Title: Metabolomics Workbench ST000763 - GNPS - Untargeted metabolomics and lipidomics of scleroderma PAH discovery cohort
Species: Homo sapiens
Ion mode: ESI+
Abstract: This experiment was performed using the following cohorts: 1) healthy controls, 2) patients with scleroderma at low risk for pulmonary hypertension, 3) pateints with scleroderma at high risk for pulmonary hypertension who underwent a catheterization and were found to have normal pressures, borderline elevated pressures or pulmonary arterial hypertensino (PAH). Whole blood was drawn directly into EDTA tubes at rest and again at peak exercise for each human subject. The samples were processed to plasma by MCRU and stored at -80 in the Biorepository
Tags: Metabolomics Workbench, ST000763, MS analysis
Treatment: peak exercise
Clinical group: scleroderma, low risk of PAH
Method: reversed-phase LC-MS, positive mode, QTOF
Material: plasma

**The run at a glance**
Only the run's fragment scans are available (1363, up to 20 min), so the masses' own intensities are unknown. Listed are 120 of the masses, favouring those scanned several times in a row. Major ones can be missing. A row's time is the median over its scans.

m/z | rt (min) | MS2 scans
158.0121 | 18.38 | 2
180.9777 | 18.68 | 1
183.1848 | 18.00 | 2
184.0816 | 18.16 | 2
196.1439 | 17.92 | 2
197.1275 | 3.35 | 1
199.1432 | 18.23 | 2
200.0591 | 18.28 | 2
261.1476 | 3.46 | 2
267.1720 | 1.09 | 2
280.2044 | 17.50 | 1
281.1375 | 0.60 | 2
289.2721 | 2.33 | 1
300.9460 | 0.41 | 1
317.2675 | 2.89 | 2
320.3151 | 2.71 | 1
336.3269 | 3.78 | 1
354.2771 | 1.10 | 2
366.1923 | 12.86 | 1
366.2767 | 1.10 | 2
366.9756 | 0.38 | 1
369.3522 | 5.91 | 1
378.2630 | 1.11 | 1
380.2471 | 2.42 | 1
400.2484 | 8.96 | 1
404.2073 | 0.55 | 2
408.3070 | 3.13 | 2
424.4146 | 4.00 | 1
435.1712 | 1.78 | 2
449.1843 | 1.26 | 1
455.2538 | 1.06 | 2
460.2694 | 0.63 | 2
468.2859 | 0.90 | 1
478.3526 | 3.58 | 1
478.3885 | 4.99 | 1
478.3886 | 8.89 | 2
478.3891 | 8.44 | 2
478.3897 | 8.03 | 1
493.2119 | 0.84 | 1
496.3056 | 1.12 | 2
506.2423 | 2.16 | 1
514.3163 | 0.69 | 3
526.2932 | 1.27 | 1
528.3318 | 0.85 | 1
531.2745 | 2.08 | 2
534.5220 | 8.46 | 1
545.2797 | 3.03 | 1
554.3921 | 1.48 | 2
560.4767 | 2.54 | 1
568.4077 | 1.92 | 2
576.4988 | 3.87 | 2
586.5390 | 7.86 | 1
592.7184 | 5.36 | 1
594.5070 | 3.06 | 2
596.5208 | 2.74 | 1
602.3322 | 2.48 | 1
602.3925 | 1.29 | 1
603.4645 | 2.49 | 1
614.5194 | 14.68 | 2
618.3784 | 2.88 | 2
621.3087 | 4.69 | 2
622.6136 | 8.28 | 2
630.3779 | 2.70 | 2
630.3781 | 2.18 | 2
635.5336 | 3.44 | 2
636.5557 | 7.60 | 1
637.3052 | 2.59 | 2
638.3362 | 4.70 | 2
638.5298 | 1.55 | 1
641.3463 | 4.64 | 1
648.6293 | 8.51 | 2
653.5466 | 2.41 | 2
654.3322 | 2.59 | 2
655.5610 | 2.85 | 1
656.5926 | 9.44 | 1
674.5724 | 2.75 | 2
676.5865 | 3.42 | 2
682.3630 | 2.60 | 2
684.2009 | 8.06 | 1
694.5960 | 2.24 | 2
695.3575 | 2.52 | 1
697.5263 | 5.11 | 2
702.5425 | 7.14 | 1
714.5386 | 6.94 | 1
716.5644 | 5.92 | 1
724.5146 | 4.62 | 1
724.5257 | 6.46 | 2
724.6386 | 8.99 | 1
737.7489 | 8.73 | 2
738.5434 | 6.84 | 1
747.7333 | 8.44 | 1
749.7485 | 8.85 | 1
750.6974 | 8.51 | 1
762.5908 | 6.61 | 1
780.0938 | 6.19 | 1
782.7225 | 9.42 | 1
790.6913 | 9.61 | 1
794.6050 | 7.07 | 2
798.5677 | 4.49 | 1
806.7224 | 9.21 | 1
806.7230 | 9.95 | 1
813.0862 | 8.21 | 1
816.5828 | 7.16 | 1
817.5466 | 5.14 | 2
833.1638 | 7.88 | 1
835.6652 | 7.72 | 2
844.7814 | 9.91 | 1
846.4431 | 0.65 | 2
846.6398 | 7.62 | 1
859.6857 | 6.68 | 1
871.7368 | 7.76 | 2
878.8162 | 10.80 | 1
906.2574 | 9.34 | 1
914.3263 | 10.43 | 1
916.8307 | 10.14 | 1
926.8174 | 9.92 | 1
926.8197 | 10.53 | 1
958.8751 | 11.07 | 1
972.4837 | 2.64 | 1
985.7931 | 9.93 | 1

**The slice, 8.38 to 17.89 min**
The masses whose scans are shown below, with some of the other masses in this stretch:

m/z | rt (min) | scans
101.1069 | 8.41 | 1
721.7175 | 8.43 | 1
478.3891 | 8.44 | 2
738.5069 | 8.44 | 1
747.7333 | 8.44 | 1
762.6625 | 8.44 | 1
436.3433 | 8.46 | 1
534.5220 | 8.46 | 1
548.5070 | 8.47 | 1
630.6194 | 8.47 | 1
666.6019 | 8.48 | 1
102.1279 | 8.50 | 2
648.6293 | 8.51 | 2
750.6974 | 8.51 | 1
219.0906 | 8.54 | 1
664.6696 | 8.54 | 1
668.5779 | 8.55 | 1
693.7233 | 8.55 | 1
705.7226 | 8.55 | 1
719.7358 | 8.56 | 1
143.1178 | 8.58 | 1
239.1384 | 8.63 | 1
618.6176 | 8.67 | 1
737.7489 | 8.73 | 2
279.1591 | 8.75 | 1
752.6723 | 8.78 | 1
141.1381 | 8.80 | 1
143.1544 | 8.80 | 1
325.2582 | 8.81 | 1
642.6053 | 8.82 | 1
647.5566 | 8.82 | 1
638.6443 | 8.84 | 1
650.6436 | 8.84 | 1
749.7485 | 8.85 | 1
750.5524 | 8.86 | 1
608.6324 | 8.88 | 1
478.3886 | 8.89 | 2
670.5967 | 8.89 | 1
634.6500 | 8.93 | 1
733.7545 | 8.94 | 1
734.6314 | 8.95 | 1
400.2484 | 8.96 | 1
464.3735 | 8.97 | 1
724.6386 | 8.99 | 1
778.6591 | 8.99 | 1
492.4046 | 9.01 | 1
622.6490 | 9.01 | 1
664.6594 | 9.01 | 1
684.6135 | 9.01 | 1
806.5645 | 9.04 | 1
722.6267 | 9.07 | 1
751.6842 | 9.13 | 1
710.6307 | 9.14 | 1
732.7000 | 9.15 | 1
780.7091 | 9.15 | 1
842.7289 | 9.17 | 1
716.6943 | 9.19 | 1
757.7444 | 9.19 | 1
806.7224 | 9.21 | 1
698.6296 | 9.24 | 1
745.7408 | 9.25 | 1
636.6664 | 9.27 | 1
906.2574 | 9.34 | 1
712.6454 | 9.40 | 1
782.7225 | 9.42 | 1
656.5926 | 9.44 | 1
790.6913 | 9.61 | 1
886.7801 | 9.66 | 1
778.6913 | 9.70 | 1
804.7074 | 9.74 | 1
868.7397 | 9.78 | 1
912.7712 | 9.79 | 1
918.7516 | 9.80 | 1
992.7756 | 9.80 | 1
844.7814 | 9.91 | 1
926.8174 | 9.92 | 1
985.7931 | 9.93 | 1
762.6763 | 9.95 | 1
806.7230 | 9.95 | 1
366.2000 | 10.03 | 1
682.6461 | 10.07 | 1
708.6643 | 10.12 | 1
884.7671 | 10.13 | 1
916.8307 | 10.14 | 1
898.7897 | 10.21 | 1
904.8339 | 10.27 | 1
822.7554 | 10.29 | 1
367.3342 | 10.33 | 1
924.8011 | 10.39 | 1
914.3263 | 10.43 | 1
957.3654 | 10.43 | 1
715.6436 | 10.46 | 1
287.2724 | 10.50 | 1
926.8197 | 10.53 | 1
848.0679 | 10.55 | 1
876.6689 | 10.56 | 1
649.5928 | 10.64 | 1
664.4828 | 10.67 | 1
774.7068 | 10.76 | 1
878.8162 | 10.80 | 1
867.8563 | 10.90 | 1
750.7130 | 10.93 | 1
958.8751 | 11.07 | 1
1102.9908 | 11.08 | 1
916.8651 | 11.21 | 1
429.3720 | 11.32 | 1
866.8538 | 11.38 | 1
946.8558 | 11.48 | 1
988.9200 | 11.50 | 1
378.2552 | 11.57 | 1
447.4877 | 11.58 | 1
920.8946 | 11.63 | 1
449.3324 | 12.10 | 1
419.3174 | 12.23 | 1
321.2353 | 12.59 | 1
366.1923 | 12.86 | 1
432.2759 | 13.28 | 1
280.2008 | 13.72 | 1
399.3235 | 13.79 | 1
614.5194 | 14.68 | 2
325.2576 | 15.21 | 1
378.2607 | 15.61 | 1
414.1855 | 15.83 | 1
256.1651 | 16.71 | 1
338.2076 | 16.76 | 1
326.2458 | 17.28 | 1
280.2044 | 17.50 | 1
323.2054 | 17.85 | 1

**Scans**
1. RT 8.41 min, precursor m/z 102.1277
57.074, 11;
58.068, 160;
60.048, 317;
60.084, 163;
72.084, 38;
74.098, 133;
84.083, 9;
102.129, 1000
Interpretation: Ion formula probably C6H16N+.

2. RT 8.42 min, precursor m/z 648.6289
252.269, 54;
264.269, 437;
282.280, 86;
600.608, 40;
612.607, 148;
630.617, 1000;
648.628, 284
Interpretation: [M+H]+ of Cer 18:1;O2/24:1, C42H81NO3 (rule-based lipid annotation). Double-bond positions are not determined.
Peak formulas, by exact mass:
- 648.628: C42H82NO3+ (precursor)
- 630.617: C42H80NO2+ loss of H2O
- 612.607: C42H78NO+ loss of 2 H2O
- 282.280: C18H36NO+
- 264.269: C18H34N+
- 252.269: C17H34N+

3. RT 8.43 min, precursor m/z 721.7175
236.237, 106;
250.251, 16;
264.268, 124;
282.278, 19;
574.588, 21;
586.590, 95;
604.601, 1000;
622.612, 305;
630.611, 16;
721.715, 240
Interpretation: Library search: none. Ranked ion formulas (unconfirmed): C46H93N2O3+ 0.45.

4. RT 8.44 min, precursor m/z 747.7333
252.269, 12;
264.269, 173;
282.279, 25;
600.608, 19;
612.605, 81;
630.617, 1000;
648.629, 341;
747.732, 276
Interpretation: Tentatively the lipid Cer 48:3;O2 (C48H91NO3, [M+NH4]+).
Peak formulas, by exact mass:
- 747.732: C48H95N2O3+ (precursor)
- 648.629: C42H82NO3+ loss of C6H13N
- 630.617: C42H80NO2+ loss of C6H15NO
- 264.269: C18H34N+

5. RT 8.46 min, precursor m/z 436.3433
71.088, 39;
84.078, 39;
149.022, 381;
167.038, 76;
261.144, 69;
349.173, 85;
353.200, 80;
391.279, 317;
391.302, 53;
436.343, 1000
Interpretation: Ion formula C26H46NO4+; adduct and structure open. A better scan would help confirm this.

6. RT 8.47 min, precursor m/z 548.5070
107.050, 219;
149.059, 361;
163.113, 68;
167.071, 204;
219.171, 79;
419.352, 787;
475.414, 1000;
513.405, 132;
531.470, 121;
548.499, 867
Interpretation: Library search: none. No formula scored well. Small ions: 167.071 C9H11O3+, 107.050 C7H7O+.

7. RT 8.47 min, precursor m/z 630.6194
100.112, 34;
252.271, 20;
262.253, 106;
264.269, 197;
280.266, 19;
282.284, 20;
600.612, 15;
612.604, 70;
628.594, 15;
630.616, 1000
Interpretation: Elutes with scan 2, and the two masses fit one molecule, C42H81NO3, as [M+H]+ there and [M+H-H2O]+ here. That would make the ion C42H80NO2+.
Peak formulas, by exact mass:
- 630.616: C42H80NO2+ (precursor)
- 264.269: C18H34N+
- 262.253: C18H32N+
- 100.112: C6H14N+

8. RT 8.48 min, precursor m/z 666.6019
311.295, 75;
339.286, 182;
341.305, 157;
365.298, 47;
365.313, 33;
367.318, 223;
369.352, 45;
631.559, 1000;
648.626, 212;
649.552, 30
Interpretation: Ion formula probably C41H80NO5+. A better scan would help confirm this.

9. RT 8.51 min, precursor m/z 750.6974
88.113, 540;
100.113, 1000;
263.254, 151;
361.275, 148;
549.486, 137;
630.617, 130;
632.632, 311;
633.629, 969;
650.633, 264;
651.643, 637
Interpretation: Ion formula probably C47H92NO5+.
Peak formulas, by exact mass:
- 651.643: C46H83O+
- 650.633: C46H82O+•
- 632.632: C42H82NO2+ loss of C5H10O3
- 630.617: C42H80NO2+ loss of C5H12O3
- 549.486: C35H65O4+
- 361.275: C23H37O3+

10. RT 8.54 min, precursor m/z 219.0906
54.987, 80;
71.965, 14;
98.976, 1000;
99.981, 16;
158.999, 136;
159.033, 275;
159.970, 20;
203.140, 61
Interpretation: Likely metal adduct ion.

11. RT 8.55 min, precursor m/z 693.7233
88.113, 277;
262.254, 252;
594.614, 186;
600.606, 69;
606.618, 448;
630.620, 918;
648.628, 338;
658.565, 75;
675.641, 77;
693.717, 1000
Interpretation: Likely inorganic or metal-containing ion. A better scan would help confirm this.

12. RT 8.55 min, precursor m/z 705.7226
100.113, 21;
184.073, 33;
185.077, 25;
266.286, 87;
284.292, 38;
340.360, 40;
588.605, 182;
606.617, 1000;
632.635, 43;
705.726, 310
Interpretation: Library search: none. Ranked ion formulas (unconfirmed): C46H93N2O2+ 0.66. Top candidate: [M+H]+ of C46H92N2O2. Assuming C46H93N2O2+: assigned ions: 632.635 C42H82NO2+, 606.617 C40H80NO2+, 588.605 C40H78NO+, 266.286 C18H36N+.

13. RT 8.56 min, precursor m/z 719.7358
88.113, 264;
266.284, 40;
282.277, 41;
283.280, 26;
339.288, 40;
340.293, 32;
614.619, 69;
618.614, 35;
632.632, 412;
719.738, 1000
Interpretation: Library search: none. Ranked ion formulas (unconfirmed): C47H95N2O2+ 0.16. Small ions: 88.113 C5H14N+.

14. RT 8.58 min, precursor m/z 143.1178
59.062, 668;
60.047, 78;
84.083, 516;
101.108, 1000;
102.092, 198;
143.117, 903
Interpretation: Ion C7H15N2O+, likely [M+H]+ of C7H14N2O; structure open.
Peak formulas, by exact mass:
- 143.117: C7H15N2O+ (precursor)
- 102.092: C5H12NO+ loss of C2H3N
- 101.108: C5H13N2+ loss of C2H2O

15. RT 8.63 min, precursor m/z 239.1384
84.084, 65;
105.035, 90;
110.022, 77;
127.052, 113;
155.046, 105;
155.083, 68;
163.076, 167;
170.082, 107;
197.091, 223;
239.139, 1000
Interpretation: Ion formula probably C12H19N2O3+. This spectrum alone may not be enough to confirm it.
Structure candidates for C12H15NO3 [M+NH4]+, most likely first:
- Carbofuran, CNC(=O)Oc1cccc2c1OC(C)(C)C2, p=0.23
- something else, p=0.77
Peak formulas, by exact mass:
- 239.139: C12H19N2O3+ (precursor)
- 197.091: C9H13N2O3+ loss of C3H6
- 170.082: C8H12NO3+ loss of C4H7N
- 163.076: C10H11O2+ loss of C2H8N2O
- 155.046: C6H7N2O3+ loss of C6H12

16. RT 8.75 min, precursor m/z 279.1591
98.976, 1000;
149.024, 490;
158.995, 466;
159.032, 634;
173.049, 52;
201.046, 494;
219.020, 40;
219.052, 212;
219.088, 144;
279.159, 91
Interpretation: Probably not a sample metabolite as such: calcium adduct ion, CaC10H27N2O4+.

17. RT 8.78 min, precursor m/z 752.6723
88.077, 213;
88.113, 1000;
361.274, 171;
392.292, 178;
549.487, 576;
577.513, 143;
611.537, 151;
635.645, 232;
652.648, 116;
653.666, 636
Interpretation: Ion formula probably C46H90NO6+. A better scan would help confirm this.
Peak formulas, by exact mass:
- 549.487: C35H65O4+
- 392.292: C24H40O4+•
- 361.274: C23H37O3+

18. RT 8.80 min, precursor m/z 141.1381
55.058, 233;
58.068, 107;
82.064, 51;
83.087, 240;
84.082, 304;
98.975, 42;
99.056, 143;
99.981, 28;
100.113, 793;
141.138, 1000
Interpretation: Ion formula probably C8H17N2+. This spectrum alone may not be enough to confirm it.

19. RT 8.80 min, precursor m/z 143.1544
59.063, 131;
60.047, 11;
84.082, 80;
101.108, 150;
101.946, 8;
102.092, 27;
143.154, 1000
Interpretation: Ion C8H19N2+, likely [M+H]+ of C8H18N2; structure open.

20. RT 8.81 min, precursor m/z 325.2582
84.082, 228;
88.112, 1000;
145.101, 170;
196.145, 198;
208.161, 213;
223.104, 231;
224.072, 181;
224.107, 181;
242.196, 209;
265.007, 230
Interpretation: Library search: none. No formula scored well. Small ions: 88.112 C5H14N+, 84.082 C5H10N+. Often a marker: 84.082 (lysine or pipecolate immonium); isomers are possible.

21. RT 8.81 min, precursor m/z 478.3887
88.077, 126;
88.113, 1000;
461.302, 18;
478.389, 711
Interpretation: Ion formula probably C29H52NO4+.
Peak formulas, by exact mass:
- 478.389: C29H52NO4+ (precursor)
- 88.113: C5H14N+
- 88.077: C4H10NO+

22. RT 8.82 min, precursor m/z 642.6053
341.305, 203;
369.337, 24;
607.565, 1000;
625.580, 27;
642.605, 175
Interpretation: Ion formula probably C39H80NO5+.
Peak formulas, by exact mass:
- 642.605: C39H80NO5+ (precursor)
- 607.565: C39H75O4+ loss of H2O + NH3
- 341.305: C21H41O3+

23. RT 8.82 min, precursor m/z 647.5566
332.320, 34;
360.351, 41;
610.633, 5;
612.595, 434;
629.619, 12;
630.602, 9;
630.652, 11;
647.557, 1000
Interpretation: Ion formula probably C39H76NaO5+.

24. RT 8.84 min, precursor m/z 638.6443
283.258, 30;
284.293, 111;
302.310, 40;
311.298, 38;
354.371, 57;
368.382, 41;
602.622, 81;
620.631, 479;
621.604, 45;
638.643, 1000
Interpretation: Ion formula probably C41H84NO3+. This ion alone may not settle the call.
Peak formulas, by exact mass:
- 638.643: C41H84NO3+ (precursor)
- 620.631: C41H82NO2+ loss of H2O
- 602.622: C41H80NO+ loss of 2 H2O

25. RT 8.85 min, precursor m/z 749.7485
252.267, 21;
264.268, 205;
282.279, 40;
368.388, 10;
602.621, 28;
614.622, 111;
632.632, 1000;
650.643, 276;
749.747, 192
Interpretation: Lipid Cer 48:2;O2 (C48H93NO3, [M+NH4]+); chains and positions are not fixed.
Peak formulas, by exact mass:
- 749.747: C48H97N2O3+ (precursor)
- 650.643: C42H84NO3+ loss of C6H13N
- 632.632: C42H82NO2+ loss of C6H15NO
- 282.279: C18H36NO+
- 264.268: C18H34N+

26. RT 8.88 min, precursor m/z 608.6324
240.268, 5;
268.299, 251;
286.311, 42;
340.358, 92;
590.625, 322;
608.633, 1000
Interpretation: Ion C40H82NO2+, likely [M+H]+ of C40H81NO2; structure open.
Peak formulas, by exact mass:
- 608.633: C40H82NO2+ (precursor)
- 590.625: C40H80NO+ loss of H2O
- 340.358: C22H46NO+
- 286.311: C18H40NO+
- 268.299: C18H38N+

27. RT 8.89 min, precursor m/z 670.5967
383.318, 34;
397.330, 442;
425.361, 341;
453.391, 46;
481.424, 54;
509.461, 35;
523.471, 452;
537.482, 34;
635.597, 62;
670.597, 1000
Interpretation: Level 3: TG 37:0 | C40H76O6 | [M+NH4]+.
Peak formulas, by exact mass:
- 670.597: C40H80NO6+ (precursor)
- 523.471: C33H63O4+ loss of C7H17NO2
- 481.424: C30H57O4+ loss of C10H23NO2
- 453.391: C28H53O4+
- 425.361: C26H49O4+
- 397.330: C24H45O4+
- 383.318: C23H43O4+

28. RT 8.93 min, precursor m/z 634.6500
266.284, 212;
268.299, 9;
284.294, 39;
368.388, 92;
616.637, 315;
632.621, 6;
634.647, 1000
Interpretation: Ion formula C42H84NO2+; adduct and structure open.
Peak formulas, by exact mass:
- 634.647: C42H84NO2+ (precursor)
- 616.637: C42H82NO+ loss of H2O
- 368.388: C24H50NO+
- 284.294: C18H38NO+
- 266.284: C18H36N+

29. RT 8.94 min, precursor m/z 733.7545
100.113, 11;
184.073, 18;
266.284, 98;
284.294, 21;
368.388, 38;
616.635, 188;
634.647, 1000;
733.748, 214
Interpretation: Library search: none. Ranked ion formulas (unconfirmed): C48H97N2O2+ 0.45.

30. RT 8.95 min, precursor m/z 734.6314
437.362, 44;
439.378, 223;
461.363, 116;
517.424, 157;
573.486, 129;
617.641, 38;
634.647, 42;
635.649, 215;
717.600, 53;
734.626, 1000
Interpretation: Level 3: TG 42:3 | C45H80O6 | [M+NH4]+. Only the total of carbons and double bonds is known.
Peak formulas, by exact mass:
- 734.626: C45H84NO6+ (precursor)
- 717.600: C45H81O6+ loss of NH3
- 634.647: C42H84NO2+ loss of C3O4
- 573.486: C37H65O4+ loss of C8H19NO2
- 517.424: C33H57O4+
- 461.363: C29H49O4+
- 439.378: C27H51O4+
- 437.362: C27H49O4+

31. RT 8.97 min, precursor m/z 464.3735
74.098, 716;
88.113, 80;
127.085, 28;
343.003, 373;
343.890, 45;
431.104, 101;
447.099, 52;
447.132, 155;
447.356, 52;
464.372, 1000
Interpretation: Ion formula probably C28H50NO4+. A better scan would help confirm this.

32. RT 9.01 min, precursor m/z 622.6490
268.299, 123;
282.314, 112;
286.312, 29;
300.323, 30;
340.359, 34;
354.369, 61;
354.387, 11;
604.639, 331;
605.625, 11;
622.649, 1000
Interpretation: Ion formula C41H84NO2+; adduct and structure open.
Peak formulas, by exact mass:
- 622.649: C41H84NO2+ (precursor)
- 604.639: C41H82NO+ loss of H2O
- 340.359: C22H46NO+
- 286.312: C18H40NO+
- 282.314: C19H40N+
- 268.299: C18H38N+

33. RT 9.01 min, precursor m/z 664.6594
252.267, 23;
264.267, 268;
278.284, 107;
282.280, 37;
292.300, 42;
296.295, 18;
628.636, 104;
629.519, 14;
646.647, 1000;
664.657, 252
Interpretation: Ion C43H86NO3+, likely [M+H]+ of C43H85NO3; structure open.
Peak formulas, by exact mass:
- 664.657: C43H86NO3+ (precursor)
- 646.647: C43H84NO2+ loss of H2O
- 628.636: C43H82NO+ loss of 2 H2O
- 292.300: C20H38N+
- 278.284: C19H36N+
- 264.267: C18H34N+

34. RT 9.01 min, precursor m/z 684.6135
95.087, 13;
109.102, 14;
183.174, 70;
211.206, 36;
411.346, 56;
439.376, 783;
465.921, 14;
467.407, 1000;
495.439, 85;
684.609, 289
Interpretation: [M+NH4]+ of TG 38:0, C41H78O6 (rule-based lipid annotation). Only the total of carbons and double bonds is known.
Peak formulas, by exact mass:
- 684.609: C41H82NO6+ (precursor)
- 495.439: C31H59O4+ loss of C10H23NO2
- 411.346: C25H47O4+
- 183.174: C12H23O+

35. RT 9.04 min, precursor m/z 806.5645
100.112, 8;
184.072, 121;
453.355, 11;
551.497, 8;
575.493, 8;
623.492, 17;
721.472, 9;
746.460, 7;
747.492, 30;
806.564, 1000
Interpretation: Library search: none. No formula scored well. Precursor loses C3H9N to 747.492. Small ions: 100.112 C6H14N+.

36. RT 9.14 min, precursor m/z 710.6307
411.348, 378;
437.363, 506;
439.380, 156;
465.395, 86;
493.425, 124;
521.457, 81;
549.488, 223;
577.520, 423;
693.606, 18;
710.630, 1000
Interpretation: triacylglycerol; TG 40:1; C43H80O6; [M+NH4]+. Sum composition; the individual chains are not resolved.
Peak formulas, by exact mass:
- 710.630: C43H84NO6+ (precursor)
- 577.520: C37H69O4+ loss of C6H15NO2
- 549.488: C35H65O4+ loss of C8H19NO2
- 521.457: C33H61O4+ loss of C10H23NO2
- 493.425: C31H57O4+
- 465.395: C29H53O4+
- 439.380: C27H51O4+
- 437.363: C27H49O4+
- 411.348: C25H47O4+

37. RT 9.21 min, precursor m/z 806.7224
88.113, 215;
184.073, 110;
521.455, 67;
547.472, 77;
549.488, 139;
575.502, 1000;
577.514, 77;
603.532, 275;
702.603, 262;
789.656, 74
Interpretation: Ion formula C50H96NO6+; adduct and structure open.
Peak formulas, by exact mass:
- 603.532: C39H71O4+
- 575.502: C37H67O4+
- 549.488: C35H65O4+
- 547.472: C35H63O4+
- 521.455: C33H61O4+

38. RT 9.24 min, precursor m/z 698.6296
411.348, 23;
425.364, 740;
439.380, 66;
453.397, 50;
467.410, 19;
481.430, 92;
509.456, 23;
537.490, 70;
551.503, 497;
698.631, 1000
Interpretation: Lipid: TG 39:0 (C42H80O6, [M+NH4]+).
Peak formulas, by exact mass:
- 698.631: C42H84NO6+ (precursor)
- 551.503: C35H67O4+ loss of C7H17NO2
- 537.490: C34H65O4+ loss of C8H19NO2
- 439.380: C27H51O4+
- 425.364: C26H49O4+

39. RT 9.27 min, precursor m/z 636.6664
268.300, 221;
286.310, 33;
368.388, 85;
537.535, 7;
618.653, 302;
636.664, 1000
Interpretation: Ion formula C42H86NO2+; adduct and structure open.
Peak formulas, by exact mass:
- 636.664: C42H86NO2+ (precursor)
- 618.653: C42H84NO+ loss of H2O
- 368.388: C24H50NO+
- 286.310: C18H40NO+
- 268.300: C18H38N+

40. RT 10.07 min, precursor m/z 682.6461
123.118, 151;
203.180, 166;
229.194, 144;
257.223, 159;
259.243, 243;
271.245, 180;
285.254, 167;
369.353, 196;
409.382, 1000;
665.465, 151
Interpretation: Tentatively the lipid CE 19:1 (C46H80O2, [M+NH4]+).
Peak formulas, by exact mass:
- 409.382: C30H49+
- 369.353: C27H45+
- 259.243: C19H31+
- 229.194: C17H25+
- 203.180: C15H23+
- 123.118: C9H15+

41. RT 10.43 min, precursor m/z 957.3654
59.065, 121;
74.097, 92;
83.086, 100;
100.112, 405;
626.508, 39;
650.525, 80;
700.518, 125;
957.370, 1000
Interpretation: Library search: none. No formula scored well. Small ions: 100.112 C6H14N+, 83.086 C6H11+, 74.097 C4H12N+.

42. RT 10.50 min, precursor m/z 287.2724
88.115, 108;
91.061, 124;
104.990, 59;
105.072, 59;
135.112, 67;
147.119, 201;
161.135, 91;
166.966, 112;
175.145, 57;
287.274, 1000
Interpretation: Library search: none. No formula scored well.

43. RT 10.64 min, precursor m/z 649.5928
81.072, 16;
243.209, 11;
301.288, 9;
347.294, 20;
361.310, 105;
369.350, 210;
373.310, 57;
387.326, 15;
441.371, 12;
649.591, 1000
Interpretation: Tentatively the lipid CE 18:2 (C45H76O2, [M+H]+).
Peak formulas, by exact mass:
- 649.591: C45H77O2+ (precursor)
- 441.371: C30H49O2+
- 387.326: C26H43O2+
- 373.310: C25H41O2+
- 369.350: C27H45+
- 361.310: C24H41O2+
- 347.294: C23H39O2+
- 301.288: C22H37+

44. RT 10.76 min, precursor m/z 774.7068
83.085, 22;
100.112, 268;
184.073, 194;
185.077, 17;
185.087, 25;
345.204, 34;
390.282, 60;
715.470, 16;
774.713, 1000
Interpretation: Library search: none. No formula scored well. Small ions: 100.112 C6H14N+, 83.085 C6H11+.

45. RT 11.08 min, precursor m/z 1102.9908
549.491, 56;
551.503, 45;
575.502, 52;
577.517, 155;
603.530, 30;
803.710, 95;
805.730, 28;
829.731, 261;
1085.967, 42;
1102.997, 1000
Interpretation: Ion formula probably C69H132NO8+.
Peak formulas, by exact mass:
- 1102.997: C69H132NO8+ (precursor)
- 1085.967: C69H129O8+ loss of NH3
- 829.731: C53H97O6+
- 805.730: C51H97O6+
- 803.710: C51H95O6+

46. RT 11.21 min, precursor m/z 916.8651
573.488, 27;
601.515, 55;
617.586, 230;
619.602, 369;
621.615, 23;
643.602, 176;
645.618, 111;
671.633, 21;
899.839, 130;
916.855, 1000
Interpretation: Ion formula probably C59H114NO5+.
Peak formulas, by exact mass:
- 899.839: C59H111O5+ loss of NH3
- 671.633: C45H83O3+
- 645.618: C43H81O3+
- 643.602: C43H79O3+
- 619.602: C41H79O3+
- 617.586: C41H77O3+

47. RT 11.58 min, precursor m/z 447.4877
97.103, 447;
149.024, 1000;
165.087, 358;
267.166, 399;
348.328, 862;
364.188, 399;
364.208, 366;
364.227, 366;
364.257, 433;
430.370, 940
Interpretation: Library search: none. No formula scored well.

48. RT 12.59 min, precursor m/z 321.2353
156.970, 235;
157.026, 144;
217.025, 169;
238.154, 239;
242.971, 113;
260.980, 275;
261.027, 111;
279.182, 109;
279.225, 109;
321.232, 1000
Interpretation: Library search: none. No formula scored well. Precursor loses C2H2O to 279.225.

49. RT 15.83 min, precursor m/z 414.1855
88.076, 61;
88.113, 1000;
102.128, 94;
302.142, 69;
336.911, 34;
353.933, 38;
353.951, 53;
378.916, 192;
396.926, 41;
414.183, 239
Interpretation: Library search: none. Ranked ion formulas (unconfirmed): C22H28N3O3S+ 0.15. Small ions: 102.128 C6H16N+, 88.113 C5H14N+, 88.076 C4H10NO+.

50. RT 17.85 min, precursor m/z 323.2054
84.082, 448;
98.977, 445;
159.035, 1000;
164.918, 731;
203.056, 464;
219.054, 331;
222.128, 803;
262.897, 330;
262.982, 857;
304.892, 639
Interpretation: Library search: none. No formula scored well.

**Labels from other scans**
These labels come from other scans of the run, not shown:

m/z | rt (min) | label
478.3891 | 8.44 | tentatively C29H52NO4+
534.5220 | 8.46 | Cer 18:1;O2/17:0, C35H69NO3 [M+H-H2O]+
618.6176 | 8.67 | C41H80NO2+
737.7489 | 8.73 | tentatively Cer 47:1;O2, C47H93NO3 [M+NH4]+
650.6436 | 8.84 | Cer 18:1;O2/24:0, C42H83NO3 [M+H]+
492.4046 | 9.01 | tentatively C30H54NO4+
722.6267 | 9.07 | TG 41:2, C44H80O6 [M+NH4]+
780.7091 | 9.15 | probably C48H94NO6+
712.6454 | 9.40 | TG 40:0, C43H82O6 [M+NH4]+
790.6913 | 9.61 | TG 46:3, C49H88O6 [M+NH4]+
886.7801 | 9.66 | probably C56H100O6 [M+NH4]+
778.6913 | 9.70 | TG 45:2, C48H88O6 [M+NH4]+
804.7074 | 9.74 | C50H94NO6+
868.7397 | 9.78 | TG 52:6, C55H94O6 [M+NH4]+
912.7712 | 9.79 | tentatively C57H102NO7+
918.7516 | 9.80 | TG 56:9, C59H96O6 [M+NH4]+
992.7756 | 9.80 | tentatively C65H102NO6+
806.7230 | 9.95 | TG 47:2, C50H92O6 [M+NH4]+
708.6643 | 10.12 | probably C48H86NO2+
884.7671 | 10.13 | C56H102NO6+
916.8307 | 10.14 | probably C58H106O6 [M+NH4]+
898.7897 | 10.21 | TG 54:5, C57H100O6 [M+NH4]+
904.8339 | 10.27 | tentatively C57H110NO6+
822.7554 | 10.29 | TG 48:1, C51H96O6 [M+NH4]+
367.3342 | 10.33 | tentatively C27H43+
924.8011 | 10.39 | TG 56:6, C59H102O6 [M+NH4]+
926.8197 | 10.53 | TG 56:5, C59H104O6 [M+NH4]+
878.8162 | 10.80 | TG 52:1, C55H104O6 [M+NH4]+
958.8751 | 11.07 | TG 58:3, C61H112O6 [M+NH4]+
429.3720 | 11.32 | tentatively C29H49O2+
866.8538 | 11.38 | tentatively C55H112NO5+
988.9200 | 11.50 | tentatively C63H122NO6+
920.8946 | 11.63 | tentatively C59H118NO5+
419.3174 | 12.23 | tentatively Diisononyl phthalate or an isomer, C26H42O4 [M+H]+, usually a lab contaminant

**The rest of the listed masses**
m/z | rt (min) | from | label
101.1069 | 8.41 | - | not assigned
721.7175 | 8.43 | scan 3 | not assigned
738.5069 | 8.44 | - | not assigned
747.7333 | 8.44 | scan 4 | tentatively Cer 48:3;O2, C48H91NO3 [M+NH4]+
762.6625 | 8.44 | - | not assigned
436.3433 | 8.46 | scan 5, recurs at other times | probably C26H46NO4+ (perhaps background, or a peak's tail)
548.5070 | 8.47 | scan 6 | not assigned
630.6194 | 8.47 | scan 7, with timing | probably [M+H-H2O]+ of the molecule that gives 648.6293 (Cer 18:1;O2/24:1)
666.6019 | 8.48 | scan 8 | tentatively C41H80NO5+
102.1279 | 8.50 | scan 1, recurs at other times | tentatively C6H16N+ (perhaps background, or a peak's tail)
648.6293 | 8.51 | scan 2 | Cer 18:1;O2/24:1, C42H81NO3 [M+H]+
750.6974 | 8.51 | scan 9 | tentatively C47H92NO5+
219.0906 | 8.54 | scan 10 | probably a metal adduct ion
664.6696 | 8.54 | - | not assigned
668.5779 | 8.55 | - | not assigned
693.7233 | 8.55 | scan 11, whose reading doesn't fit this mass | not assigned
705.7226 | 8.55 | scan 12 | not assigned
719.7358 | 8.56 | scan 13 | not assigned
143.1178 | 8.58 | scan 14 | probably C7H14N2O [M+H]+
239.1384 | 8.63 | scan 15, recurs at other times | tentatively C12H19N2O3+ (perhaps background, or a peak's tail)
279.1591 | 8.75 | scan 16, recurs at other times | probably a calcium adduct ion (perhaps background, or a peak's tail)
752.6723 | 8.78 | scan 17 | tentatively C46H90NO6+
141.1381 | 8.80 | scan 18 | tentatively C8H17N2+
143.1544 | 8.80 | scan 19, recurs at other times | probably C8H18N2 [M+H]+ (perhaps background, or a peak's tail)
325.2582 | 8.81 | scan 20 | not assigned
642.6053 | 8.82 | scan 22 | tentatively C39H80NO5+
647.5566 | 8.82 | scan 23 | tentatively C39H76NaO5+
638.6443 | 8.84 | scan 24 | tentatively C41H84NO3+
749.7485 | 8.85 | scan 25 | Cer 48:2;O2, C48H93NO3 [M+NH4]+
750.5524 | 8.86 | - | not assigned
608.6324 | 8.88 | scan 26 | probably C40H81NO2 [M+H]+
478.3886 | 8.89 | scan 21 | tentatively C29H52NO4+
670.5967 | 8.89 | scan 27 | TG 37:0, C40H76O6 [M+NH4]+
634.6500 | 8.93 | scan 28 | C42H84NO2+
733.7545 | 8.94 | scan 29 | not assigned
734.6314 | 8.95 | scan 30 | TG 42:3, C45H80O6 [M+NH4]+
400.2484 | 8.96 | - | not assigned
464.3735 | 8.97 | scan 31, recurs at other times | tentatively C28H50NO4+ (perhaps background, or a peak's tail)
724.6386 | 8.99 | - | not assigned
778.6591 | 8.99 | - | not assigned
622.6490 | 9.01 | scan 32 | C41H84NO2+
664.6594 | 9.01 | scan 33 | probably C43H85NO3 [M+H]+
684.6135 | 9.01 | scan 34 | TG 38:0, C41H78O6 [M+NH4]+
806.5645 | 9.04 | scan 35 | not assigned
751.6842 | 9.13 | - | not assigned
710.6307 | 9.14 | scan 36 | TG 40:1, C43H80O6 [M+NH4]+
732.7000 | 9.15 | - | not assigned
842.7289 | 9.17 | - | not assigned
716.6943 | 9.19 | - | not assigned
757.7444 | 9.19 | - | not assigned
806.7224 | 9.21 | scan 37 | C50H96NO6+
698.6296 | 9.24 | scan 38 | TG 39:0, C42H80O6 [M+NH4]+
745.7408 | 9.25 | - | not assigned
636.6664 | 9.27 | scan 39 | C42H86NO2+
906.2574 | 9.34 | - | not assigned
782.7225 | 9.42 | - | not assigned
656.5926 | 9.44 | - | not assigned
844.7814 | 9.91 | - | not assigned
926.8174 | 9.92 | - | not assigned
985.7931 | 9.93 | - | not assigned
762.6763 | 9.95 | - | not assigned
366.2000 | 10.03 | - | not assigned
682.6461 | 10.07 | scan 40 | tentatively CE 19:1, C46H80O2 [M+NH4]+
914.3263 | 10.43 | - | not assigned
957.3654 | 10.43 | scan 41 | not assigned
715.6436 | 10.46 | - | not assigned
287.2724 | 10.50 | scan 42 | not assigned
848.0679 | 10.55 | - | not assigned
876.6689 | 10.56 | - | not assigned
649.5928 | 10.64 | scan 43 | tentatively CE 18:2, C45H76O2 [M+H]+
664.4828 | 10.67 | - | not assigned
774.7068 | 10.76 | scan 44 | not assigned
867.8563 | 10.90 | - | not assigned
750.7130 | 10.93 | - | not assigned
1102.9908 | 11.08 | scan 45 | tentatively C69H132NO8+
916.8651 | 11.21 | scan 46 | tentatively C59H114NO5+
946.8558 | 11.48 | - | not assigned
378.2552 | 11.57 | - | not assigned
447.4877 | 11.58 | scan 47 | not assigned
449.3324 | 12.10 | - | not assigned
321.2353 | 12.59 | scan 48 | not assigned
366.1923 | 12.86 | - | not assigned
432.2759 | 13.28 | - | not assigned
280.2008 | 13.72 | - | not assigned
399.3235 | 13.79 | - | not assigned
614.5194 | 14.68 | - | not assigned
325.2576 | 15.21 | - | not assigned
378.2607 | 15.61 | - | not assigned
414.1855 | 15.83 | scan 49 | not assigned
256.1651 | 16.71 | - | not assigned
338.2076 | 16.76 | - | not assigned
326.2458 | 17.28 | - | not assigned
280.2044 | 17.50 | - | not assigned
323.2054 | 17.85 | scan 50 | not assigned

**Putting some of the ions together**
- At 8.51 min, 2 masses probably come from one molecule, Cer 18:1;O2/24:1 (C42H81NO3): 648.6293 [M+H]+ and 630.6194 [M+H-H2O]+.